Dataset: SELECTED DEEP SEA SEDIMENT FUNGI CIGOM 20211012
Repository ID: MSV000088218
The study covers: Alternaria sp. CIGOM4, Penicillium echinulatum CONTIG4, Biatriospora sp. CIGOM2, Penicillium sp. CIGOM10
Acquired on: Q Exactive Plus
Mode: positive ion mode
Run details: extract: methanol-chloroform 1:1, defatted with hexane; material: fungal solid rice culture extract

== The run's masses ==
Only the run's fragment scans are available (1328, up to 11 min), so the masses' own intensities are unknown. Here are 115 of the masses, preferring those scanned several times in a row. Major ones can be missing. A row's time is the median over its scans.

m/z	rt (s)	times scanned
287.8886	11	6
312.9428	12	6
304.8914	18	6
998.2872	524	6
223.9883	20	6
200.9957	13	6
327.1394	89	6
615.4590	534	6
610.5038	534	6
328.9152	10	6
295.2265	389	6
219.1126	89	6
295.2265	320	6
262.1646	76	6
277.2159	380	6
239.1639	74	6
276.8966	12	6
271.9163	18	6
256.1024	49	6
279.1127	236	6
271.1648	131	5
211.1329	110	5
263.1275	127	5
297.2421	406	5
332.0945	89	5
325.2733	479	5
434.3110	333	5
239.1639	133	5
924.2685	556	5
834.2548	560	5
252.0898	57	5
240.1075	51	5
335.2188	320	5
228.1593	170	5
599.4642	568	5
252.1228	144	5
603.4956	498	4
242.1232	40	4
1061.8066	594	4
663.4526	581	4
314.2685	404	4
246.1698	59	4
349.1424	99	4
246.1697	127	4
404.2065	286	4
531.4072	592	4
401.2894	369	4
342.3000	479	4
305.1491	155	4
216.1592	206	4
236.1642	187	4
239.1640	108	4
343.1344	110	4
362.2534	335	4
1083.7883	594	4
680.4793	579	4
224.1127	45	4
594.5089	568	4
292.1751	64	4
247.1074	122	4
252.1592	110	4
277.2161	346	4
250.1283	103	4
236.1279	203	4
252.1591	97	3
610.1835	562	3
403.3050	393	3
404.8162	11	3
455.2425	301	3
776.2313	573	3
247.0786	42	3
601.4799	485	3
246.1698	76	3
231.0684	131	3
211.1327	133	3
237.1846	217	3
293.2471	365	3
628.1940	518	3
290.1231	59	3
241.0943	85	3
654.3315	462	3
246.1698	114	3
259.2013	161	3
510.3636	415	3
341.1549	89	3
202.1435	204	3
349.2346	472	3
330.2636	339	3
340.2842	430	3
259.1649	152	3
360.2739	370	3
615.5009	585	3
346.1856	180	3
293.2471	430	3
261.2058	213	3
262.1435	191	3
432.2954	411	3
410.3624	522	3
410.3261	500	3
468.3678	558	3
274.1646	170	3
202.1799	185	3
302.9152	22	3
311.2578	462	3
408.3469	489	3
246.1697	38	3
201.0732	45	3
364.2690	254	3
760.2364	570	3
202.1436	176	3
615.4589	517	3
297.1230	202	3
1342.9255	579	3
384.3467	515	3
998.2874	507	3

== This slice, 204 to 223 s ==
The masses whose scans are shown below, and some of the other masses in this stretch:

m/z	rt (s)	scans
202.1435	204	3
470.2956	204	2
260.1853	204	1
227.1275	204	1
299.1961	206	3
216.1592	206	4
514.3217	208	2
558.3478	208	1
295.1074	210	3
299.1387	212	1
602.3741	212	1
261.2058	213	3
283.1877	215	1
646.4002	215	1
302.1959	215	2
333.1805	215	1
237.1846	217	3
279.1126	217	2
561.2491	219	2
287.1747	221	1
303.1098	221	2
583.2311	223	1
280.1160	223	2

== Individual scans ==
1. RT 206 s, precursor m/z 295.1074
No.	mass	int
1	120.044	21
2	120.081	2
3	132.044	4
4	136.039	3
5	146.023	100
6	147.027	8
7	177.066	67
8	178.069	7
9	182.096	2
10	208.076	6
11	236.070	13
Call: C17H14N2O3, seen as [M+H]+. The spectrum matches cyclopenin, CN1C(=O)c2ccccc2NC(=O)C12OC2c1ccccc1 (MSI level 2).
Assigned peaks: 236.070 = C15H10NO2+ (loss of C2H5NO); 208.076 = C14H10NO+ (loss of C3H5NO2); 182.096 = C13H12N+; 177.066 = C9H9N2O2+; 132.044 = C8H6NO+; 120.081 = C8H10N+ phenylalanine immonium; 120.044 = C7H6NO+

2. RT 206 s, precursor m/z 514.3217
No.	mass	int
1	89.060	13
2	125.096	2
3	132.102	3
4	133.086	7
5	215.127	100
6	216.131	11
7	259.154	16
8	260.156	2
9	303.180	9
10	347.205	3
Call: Likely formula C23H44O11 ([M+NH4]+, ion C23H48NO11+). Confidence 0.87.
Candidates for C23H44O11 [M+NH4]+, with the chance of each: 15% O=C(O)CCCCCCCC(=O)OCCOCCOCCOCCOCCOCCOCCO (in silico); 7% O=C(CCCCCCCC(=O)OCCOCCOCCOCCO)OCCOCCOCCO (in silico); 78% not listed
Assigned peaks: 259.154 = C13H23O5+; 215.127 = C11H19O4+; 133.086 = C6H13O3+; 89.060 = C4H9O2+

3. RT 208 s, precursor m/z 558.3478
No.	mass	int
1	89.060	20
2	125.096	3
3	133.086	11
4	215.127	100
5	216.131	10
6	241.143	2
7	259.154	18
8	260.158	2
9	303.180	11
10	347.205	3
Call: Likely formula C25H48O12 ([M+NH4]+, ion C25H52NO12+). Confidence 0.98.
Candidates for C25H48O12 [M+NH4]+, with the chance of each: 13% O=C(O)CCCCCCCC(=O)OCCOCCOCCOCCOCCOCCOCCOCCO (in silico); 9% O=C(CCCCCCCC(=O)OCCOCCOCCOCCO)OCCOCCOCCOCCO (in silico); 78% not listed
Assigned peaks: 259.154 = C13H23O5+; 215.127 = C11H19O4+; 133.086 = C6H13O3+; 89.060 = C4H9O2+

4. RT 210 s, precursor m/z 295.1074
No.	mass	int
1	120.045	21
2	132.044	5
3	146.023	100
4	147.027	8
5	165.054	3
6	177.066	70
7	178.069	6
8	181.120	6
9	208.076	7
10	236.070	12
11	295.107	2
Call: Putatively cyclopenin (C17H14N2O3, [M+H]+): CN1C(=O)c2ccccc2NC(=O)C12OC2c1ccccc1.
Assigned peaks: 295.107 = C17H15N2O3+ (precursor); 236.070 = C15H10NO2+ (loss of C2H5NO); 208.076 = C14H10NO+ (loss of C3H5NO2); 177.066 = C9H9N2O2+; 132.044 = C8H6NO+; 120.045 = C7H6NO+

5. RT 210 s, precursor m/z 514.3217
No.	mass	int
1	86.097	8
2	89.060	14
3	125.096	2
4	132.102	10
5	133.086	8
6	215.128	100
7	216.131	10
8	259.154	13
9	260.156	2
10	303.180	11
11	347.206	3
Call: Likely formula C23H44O11 ([M+NH4]+, ion C23H48NO11+). Confidence 0.86.
Candidates for C23H44O11 [M+NH4]+, with the chance of each: 15% O=C(O)CCCCCCCC(=O)OCCOCCOCCOCCOCCOCCOCCO (in silico); 7% O=C(CCCCCCCC(=O)OCCOCCOCCOCCO)OCCOCCOCCO (in silico); 78% not listed
Assigned peaks: 259.154 = C13H23O5+; 215.128 = C11H19O4+; 133.086 = C6H13O3+; 89.060 = C4H9O2+

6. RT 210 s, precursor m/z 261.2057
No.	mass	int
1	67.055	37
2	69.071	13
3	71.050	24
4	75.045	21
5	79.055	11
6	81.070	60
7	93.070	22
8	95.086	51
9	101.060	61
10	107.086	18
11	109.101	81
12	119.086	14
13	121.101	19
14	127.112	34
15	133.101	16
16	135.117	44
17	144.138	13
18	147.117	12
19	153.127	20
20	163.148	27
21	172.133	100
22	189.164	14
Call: Likely formula C14H28O4 ([M+H]+, ion C14H29O4+). Confidence 0.94.
Assigned peaks: 189.164 = C14H21+; 163.148 = C12H19+; 147.117 = C11H15+; 133.101 = C10H13+; 127.112 = C8H15O+; 119.086 = C9H11+; 109.101 = C8H13+; 107.086 = C8H11+; 101.060 = C5H9O2+; 95.086 = C7H11+; 93.070 = C7H9+; 81.070 = C6H9+; 79.055 = C6H7+; 75.045 = C3H7O2+; 71.050 = C4H7O+; 69.071 = C5H9+; 67.055 = C5H7+

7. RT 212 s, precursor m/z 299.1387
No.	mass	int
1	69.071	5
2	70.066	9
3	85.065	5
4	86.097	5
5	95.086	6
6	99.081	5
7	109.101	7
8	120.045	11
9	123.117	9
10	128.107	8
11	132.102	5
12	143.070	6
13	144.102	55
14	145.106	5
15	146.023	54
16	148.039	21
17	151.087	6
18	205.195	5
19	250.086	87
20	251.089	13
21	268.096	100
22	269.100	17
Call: Ion formula probably C17H19N2O3+. Confidence 0.61.
Assigned peaks: 268.096 = C16H14NO3+ (loss of CH5N); 250.086 = C16H12NO2+; 151.087 = C8H11N2O+; 148.039 = C8H6NO2+; 144.102 = C7H14NO2+; 143.070 = C7H11O3+; 128.107 = C7H14NO+; 123.117 = C9H15+; 120.045 = C7H6NO+; 109.101 = C8H13+; 99.081 = C6H11O+; 95.086 = C7H11+; 86.097 = C5H12N+; 85.065 = C5H9O+; 70.066 = C4H8N+; 69.071 = C5H9+

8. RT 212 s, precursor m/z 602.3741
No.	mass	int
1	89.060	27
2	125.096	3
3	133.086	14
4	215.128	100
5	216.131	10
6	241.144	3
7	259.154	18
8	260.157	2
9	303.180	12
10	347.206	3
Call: Likely formula C27H52O13 ([M+NH4]+, ion C27H56NO13+). Confidence 0.97.
Candidates for C27H52O13 [M+NH4]+, with the chance of each: 15% O=C(O)CCCCCCCC(=O)OCCOCCOCCOCCOCCOCCOCCOCCOCCO (in silico); 7% O=C(CCCCCCCC(=O)OCCOCCOCCOCCOCCO)OCCOCCOCCOCCO (in silico); 78% not listed
Assigned peaks: 303.180 = C15H27O6+; 259.154 = C13H23O5+; 215.128 = C11H19O4+; 133.086 = C6H13O3+; 89.060 = C4H9O2+

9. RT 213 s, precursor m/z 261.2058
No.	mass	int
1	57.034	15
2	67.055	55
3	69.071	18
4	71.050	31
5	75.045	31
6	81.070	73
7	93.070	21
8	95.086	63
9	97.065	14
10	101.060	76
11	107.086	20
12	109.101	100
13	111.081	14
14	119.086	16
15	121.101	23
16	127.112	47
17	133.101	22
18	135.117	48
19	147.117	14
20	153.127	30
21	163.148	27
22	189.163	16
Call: Likely formula C14H28O4 ([M+H]+, ion C14H29O4+). Confidence 0.94.
Assigned peaks: 189.163 = C14H21+; 163.148 = C12H19+; 147.117 = C11H15+; 133.101 = C10H13+; 127.112 = C8H15O+; 119.086 = C9H11+; 111.081 = C7H11O+; 109.101 = C8H13+; 107.086 = C8H11+; 101.060 = C5H9O2+; 97.065 = C6H9O+; 95.086 = C7H11+; 93.070 = C7H9+; 81.070 = C6H9+; 75.045 = C3H7O2+; 71.050 = C4H7O+; 69.071 = C5H9+; 67.055 = C5H7+; 57.034 = C3H5O+

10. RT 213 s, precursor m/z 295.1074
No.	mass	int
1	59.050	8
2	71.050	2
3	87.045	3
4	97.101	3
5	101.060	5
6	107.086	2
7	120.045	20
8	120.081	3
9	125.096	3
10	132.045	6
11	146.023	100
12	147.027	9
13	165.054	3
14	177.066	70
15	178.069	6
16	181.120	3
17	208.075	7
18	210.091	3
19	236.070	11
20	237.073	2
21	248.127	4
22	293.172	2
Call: Tentative: cyclopenin (C17H14N2O3, [M+H]+), C1(c2ccccc2)OC12C(=O)Nc1ccccc1C(=O)N2C, or a close isomer.
Assigned peaks: 236.070 = C15H10NO2+ (loss of C2H5NO); 210.091 = C14H12NO+ (loss of C3H3NO2); 208.075 = C14H10NO+ (loss of C3H5NO2); 177.066 = C9H9N2O2+; 132.045 = C8H6NO+; 120.081 = C8H10N+; 120.045 = C7H6NO+

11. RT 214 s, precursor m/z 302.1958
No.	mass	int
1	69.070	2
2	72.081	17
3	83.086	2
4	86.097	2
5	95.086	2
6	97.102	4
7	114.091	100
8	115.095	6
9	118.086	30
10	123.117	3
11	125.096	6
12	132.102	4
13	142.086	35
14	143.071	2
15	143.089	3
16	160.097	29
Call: Likely formula C15H27NO5 ([M+H]+, ion C15H28NO5+). Confidence 0.98. Class: Carboxylic acids and derivatives.
Assigned peaks: 160.097 = C7H14NO3+; 142.086 = C7H12NO2+; 132.102 = C6H14NO2+; 125.096 = C8H13O+; 118.086 = C5H12NO2+; 114.091 = C6H12NO+; 97.102 = C7H13+; 72.081 = C4H10N+

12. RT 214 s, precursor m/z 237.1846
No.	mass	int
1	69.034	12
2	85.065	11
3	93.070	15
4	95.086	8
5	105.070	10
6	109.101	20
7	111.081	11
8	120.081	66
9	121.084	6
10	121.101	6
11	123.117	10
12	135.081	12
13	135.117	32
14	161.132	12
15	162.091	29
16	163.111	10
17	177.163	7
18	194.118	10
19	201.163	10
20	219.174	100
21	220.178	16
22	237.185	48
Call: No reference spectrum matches. Formula: undetermined. Mass differences fit H2O to 219.174, 2 H2O to 201.163. Fragments with one fitting formula: 161.132 C12H17+, 135.081 C9H11O+, 123.117 C9H15+, 111.081 C7H11O+, 109.101 C8H13+, 105.070 C8H9+, 95.086 C7H11+, 93.070 C7H9+, 85.065 C5H9O+.

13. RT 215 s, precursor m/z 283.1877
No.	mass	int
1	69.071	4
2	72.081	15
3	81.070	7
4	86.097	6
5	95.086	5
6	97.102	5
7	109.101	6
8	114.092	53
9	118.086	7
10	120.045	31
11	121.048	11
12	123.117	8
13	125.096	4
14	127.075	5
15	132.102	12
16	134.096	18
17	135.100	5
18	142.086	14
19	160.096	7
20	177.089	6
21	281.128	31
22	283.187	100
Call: Elutes with scan 6, and together they fit one molecule, C14H28O4, as [M+H]+ there and [M+Na]+ here. From this scan alone: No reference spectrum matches. Formula: undetermined. Fragments with one fitting formula: 134.096 C9H12N+, 132.102 C6H14NO2+, 118.086 C5H12NO2+, 97.102 C7H13+, 86.097 C5H12N+, 81.070 C6H9+.

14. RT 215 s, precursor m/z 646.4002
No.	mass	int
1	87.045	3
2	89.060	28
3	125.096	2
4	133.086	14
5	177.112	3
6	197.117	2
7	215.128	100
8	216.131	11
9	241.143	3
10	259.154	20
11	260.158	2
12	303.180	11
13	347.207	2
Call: Likely formula C29H56O14 ([M+NH4]+, ion C29H60NO14+). Confidence 0.98.
Candidates for C29H56O14 [M+NH4]+, with the chance of each: 16% O=C(O)CCCCCCCC(=O)OCCOCCOCCOCCOCCOCCOCCOCCOCCOCCO (in silico); 84% not listed
Assigned peaks: 303.180 = C15H27O6+; 259.154 = C13H23O5+; 215.128 = C11H19O4+; 133.086 = C6H13O3+; 89.060 = C4H9O2+

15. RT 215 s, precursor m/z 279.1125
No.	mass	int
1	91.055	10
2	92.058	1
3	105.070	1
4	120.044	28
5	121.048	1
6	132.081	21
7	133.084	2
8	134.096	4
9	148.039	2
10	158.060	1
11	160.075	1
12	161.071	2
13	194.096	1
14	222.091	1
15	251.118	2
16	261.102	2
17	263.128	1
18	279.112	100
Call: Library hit: 3-benzylidene-4-methyl-1H-1,4-benzodiazepine-2,5-dione; C17H14N2O2; [M+H]+; N1C(=O)C(=Cc2ccccc2)N(C)C(=O)c2ccccc21. Compound class: Organoheterocyclic compounds / Benzodiazepines.
Assigned peaks: 279.112 = C17H15N2O2+ (precursor); 261.102 = C17H13N2O+ (loss of H2O); 251.118 = C16H15N2O+ (loss of CO); 161.071 = C9H9N2O+; 148.039 = C8H6NO2+; 132.081 = C9H10N+; 120.044 = C7H6NO+; 91.055 = C7H7+ benzyl/tropylium

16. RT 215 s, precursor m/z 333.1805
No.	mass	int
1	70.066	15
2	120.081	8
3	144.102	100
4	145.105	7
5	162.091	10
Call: Likely formula C18H24N2O4 ([M+H]+, ion C18H25N2O4+). Confidence 0.81.
Assigned peaks: 162.091 = C10H12NO+; 144.102 = C7H14NO2+; 120.081 = C8H10N+; 70.066 = C4H8N+

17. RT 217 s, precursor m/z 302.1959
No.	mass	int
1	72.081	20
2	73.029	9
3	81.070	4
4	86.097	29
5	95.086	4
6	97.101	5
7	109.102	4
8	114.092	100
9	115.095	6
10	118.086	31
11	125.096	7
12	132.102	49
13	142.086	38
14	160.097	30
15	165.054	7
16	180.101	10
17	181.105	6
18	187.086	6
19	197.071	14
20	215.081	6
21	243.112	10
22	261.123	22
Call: Likely formula C15H27NO5 ([M+H]+, ion C15H28NO5+). Confidence 0.94.
Assigned peaks: 165.054 = C9H9O3+; 160.097 = C7H14NO3+; 142.086 = C7H12NO2+; 132.102 = C6H14NO2+; 125.096 = C8H13O+; 118.086 = C5H12NO2+; 114.092 = C6H12NO+; 109.102 = C8H13+; 97.101 = C7H13+; 95.086 = C7H11+; 86.097 = C5H12N+; 81.070 = C6H9+; 73.029 = C3H5O2+; 72.081 = C4H10N+

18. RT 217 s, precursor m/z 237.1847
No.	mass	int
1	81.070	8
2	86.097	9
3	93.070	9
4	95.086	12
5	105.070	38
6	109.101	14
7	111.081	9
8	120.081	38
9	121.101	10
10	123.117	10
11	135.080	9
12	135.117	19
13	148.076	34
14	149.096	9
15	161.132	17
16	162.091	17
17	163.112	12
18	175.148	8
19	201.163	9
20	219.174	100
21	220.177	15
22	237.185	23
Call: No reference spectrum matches. Formula: undetermined. Mass differences fit H2O to 219.174. Fragments with one fitting formula: 163.112 C11H15O+, 161.132 C12H17+, 149.096 C10H13O+, 135.080 C9H11O+, 123.117 C9H15+, 111.081 C7H11O+, 109.101 C8H13+, 105.070 C8H9+, 95.086 C7H11+, 93.070 C7H9+, 86.097 C5H12N+, 81.070 C6H9+.

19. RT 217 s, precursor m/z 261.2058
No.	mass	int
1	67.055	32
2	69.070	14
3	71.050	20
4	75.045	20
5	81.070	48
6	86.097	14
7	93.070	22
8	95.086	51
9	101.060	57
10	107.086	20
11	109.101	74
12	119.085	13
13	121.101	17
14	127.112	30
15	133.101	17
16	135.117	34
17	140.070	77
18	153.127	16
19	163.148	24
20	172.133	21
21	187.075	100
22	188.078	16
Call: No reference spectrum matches. Formula: undetermined. Fragments with one fitting formula: 127.112 C8H15O+, 101.060 C5H9O2+, 69.070 C5H9+.

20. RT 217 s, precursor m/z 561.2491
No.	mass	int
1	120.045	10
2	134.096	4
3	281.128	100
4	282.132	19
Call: Likely cyclopeptine, CN1C(=O)c2ccccc2NC(=O)C1Cc1ccccc1 (C17H16N2O2, [2M+H]+). Confidence 0.79. Class: Benzodiazepines. This ion alone may not settle the call.
Assigned peaks: 281.128 = C17H17N2O2+; 134.096 = C9H12N+; 120.045 = C7H6NO+

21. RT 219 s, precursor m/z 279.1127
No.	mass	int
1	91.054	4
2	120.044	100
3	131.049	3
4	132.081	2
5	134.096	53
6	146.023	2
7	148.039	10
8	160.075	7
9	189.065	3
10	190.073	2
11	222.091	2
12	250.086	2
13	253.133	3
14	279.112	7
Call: Tentatively 3-benzylidene-4-methyl-1H-1,4-benzodiazepine-2,5-dione, CN1C(=O)c2ccccc2NC(=O)C1=Cc1ccccc1 (C17H14N2O2, [M+H]+). Confidence 0.54. Class: Benzodiazepines.
Candidates for C17H14N2O2 [M+H]+, with the chance of each: 54% 3-benzylidene-4-methyl-1H-1,4-benzodiazepine-2,5-dione, CN1C(=O)c2ccccc2NC(=O)C1=Cc1ccccc1; 46% not listed
Assigned peaks: 279.112 = C17H15N2O2+ (precursor); 160.075 = C10H10NO+; 148.039 = C8H6NO2+; 120.044 = C7H6NO+; 91.054 = C7H7+

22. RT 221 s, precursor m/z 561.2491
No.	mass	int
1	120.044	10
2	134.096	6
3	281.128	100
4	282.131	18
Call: Likely cyclopeptine, CN1C(=O)c2ccccc2NC(=O)C1Cc1ccccc1 (C17H16N2O2, [2M+H]+). Confidence 0.79. Class: Benzodiazepines. This ion alone may not settle the call.
Assigned peaks: 281.128 = C17H17N2O2+; 134.096 = C9H12N+; 120.044 = C7H6NO+

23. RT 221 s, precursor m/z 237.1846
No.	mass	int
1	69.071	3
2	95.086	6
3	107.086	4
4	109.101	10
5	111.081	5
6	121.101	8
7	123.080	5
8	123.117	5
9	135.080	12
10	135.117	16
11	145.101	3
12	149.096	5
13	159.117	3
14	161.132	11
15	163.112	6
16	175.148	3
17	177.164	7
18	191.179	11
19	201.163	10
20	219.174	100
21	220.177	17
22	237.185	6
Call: Composition C15H25O2+; not identified further. Confidence 1.00.
Assigned peaks: 237.185 = C15H25O2+ (precursor); 219.174 = C15H23O+ (loss of H2O); 201.163 = C15H21+ (loss of 2 H2O); 191.179 = C14H23+ (loss of CH2O2); 177.164 = C13H21+ (loss of C2H4O2); 163.112 = C11H15O+ (loss of C4H10O); 161.132 = C12H17+ (loss of C3H8O2); 149.096 = C10H13O+ (loss of C5H12O); 135.080 = C9H11O+; 123.117 = C9H15+; 123.080 = C8H11O+; 111.081 = C7H11O+; 109.101 = C8H13+; 95.086 = C7H11+

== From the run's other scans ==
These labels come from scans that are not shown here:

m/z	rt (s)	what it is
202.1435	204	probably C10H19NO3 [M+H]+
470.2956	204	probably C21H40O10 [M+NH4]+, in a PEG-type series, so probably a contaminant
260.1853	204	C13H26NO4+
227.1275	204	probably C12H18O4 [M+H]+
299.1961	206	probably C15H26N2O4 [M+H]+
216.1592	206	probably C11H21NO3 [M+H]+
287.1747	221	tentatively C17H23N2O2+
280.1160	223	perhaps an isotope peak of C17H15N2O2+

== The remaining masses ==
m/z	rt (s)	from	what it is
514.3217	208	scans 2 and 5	probably C23H44O11 [M+NH4]+, in a PEG-type series, so probably a contaminant
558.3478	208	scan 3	probably C25H48O12 [M+NH4]+, in a PEG-type series, so probably a contaminant
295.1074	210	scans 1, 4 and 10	putatively cyclopenin, C17H14N2O3 [M+H]+
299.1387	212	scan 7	tentatively C17H19N2O3+
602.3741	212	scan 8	probably C27H52O13 [M+NH4]+, in a PEG-type series, so probably a contaminant
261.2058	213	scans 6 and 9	probably C14H28O4 [M+H]+
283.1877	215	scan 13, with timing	probably [M+Na]+ of the molecule that gives 261.2058 (C14H28O4)
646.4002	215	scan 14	probably C29H56O14 [M+NH4]+, in a PEG-type series, so probably a contaminant
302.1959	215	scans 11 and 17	probably C15H27NO5 [M+H]+
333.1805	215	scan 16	probably C18H24N2O4 [M+H]+
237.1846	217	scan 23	C15H25O2+
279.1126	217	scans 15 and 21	putatively 3-benzylidene-4-methyl-1H-1,4-benzodiazepine-2,5-dione, C17H14N2O2 [M+H]+
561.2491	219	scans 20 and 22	likely cyclopeptine, C17H16N2O2 [2M+H]+
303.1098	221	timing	probably [M+Na]+ of the molecule that gives 561.2491 (likely cyclopeptine)
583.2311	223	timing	probably [2M+Na]+ of the molecule that gives 561.2491 (likely cyclopeptine)

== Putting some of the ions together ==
- At 213 s, 2 masses probably come from one molecule, C14H28O4: 261.2058 [M+H]+ and 283.1877 [M+Na]+.
- At 219 s, 3 masses probably come from one molecule, likely cyclopeptine (C17H16N2O2): 561.2491 [2M+H]+, 303.1098 [M+Na]+ and 583.2311 [2M+Na]+.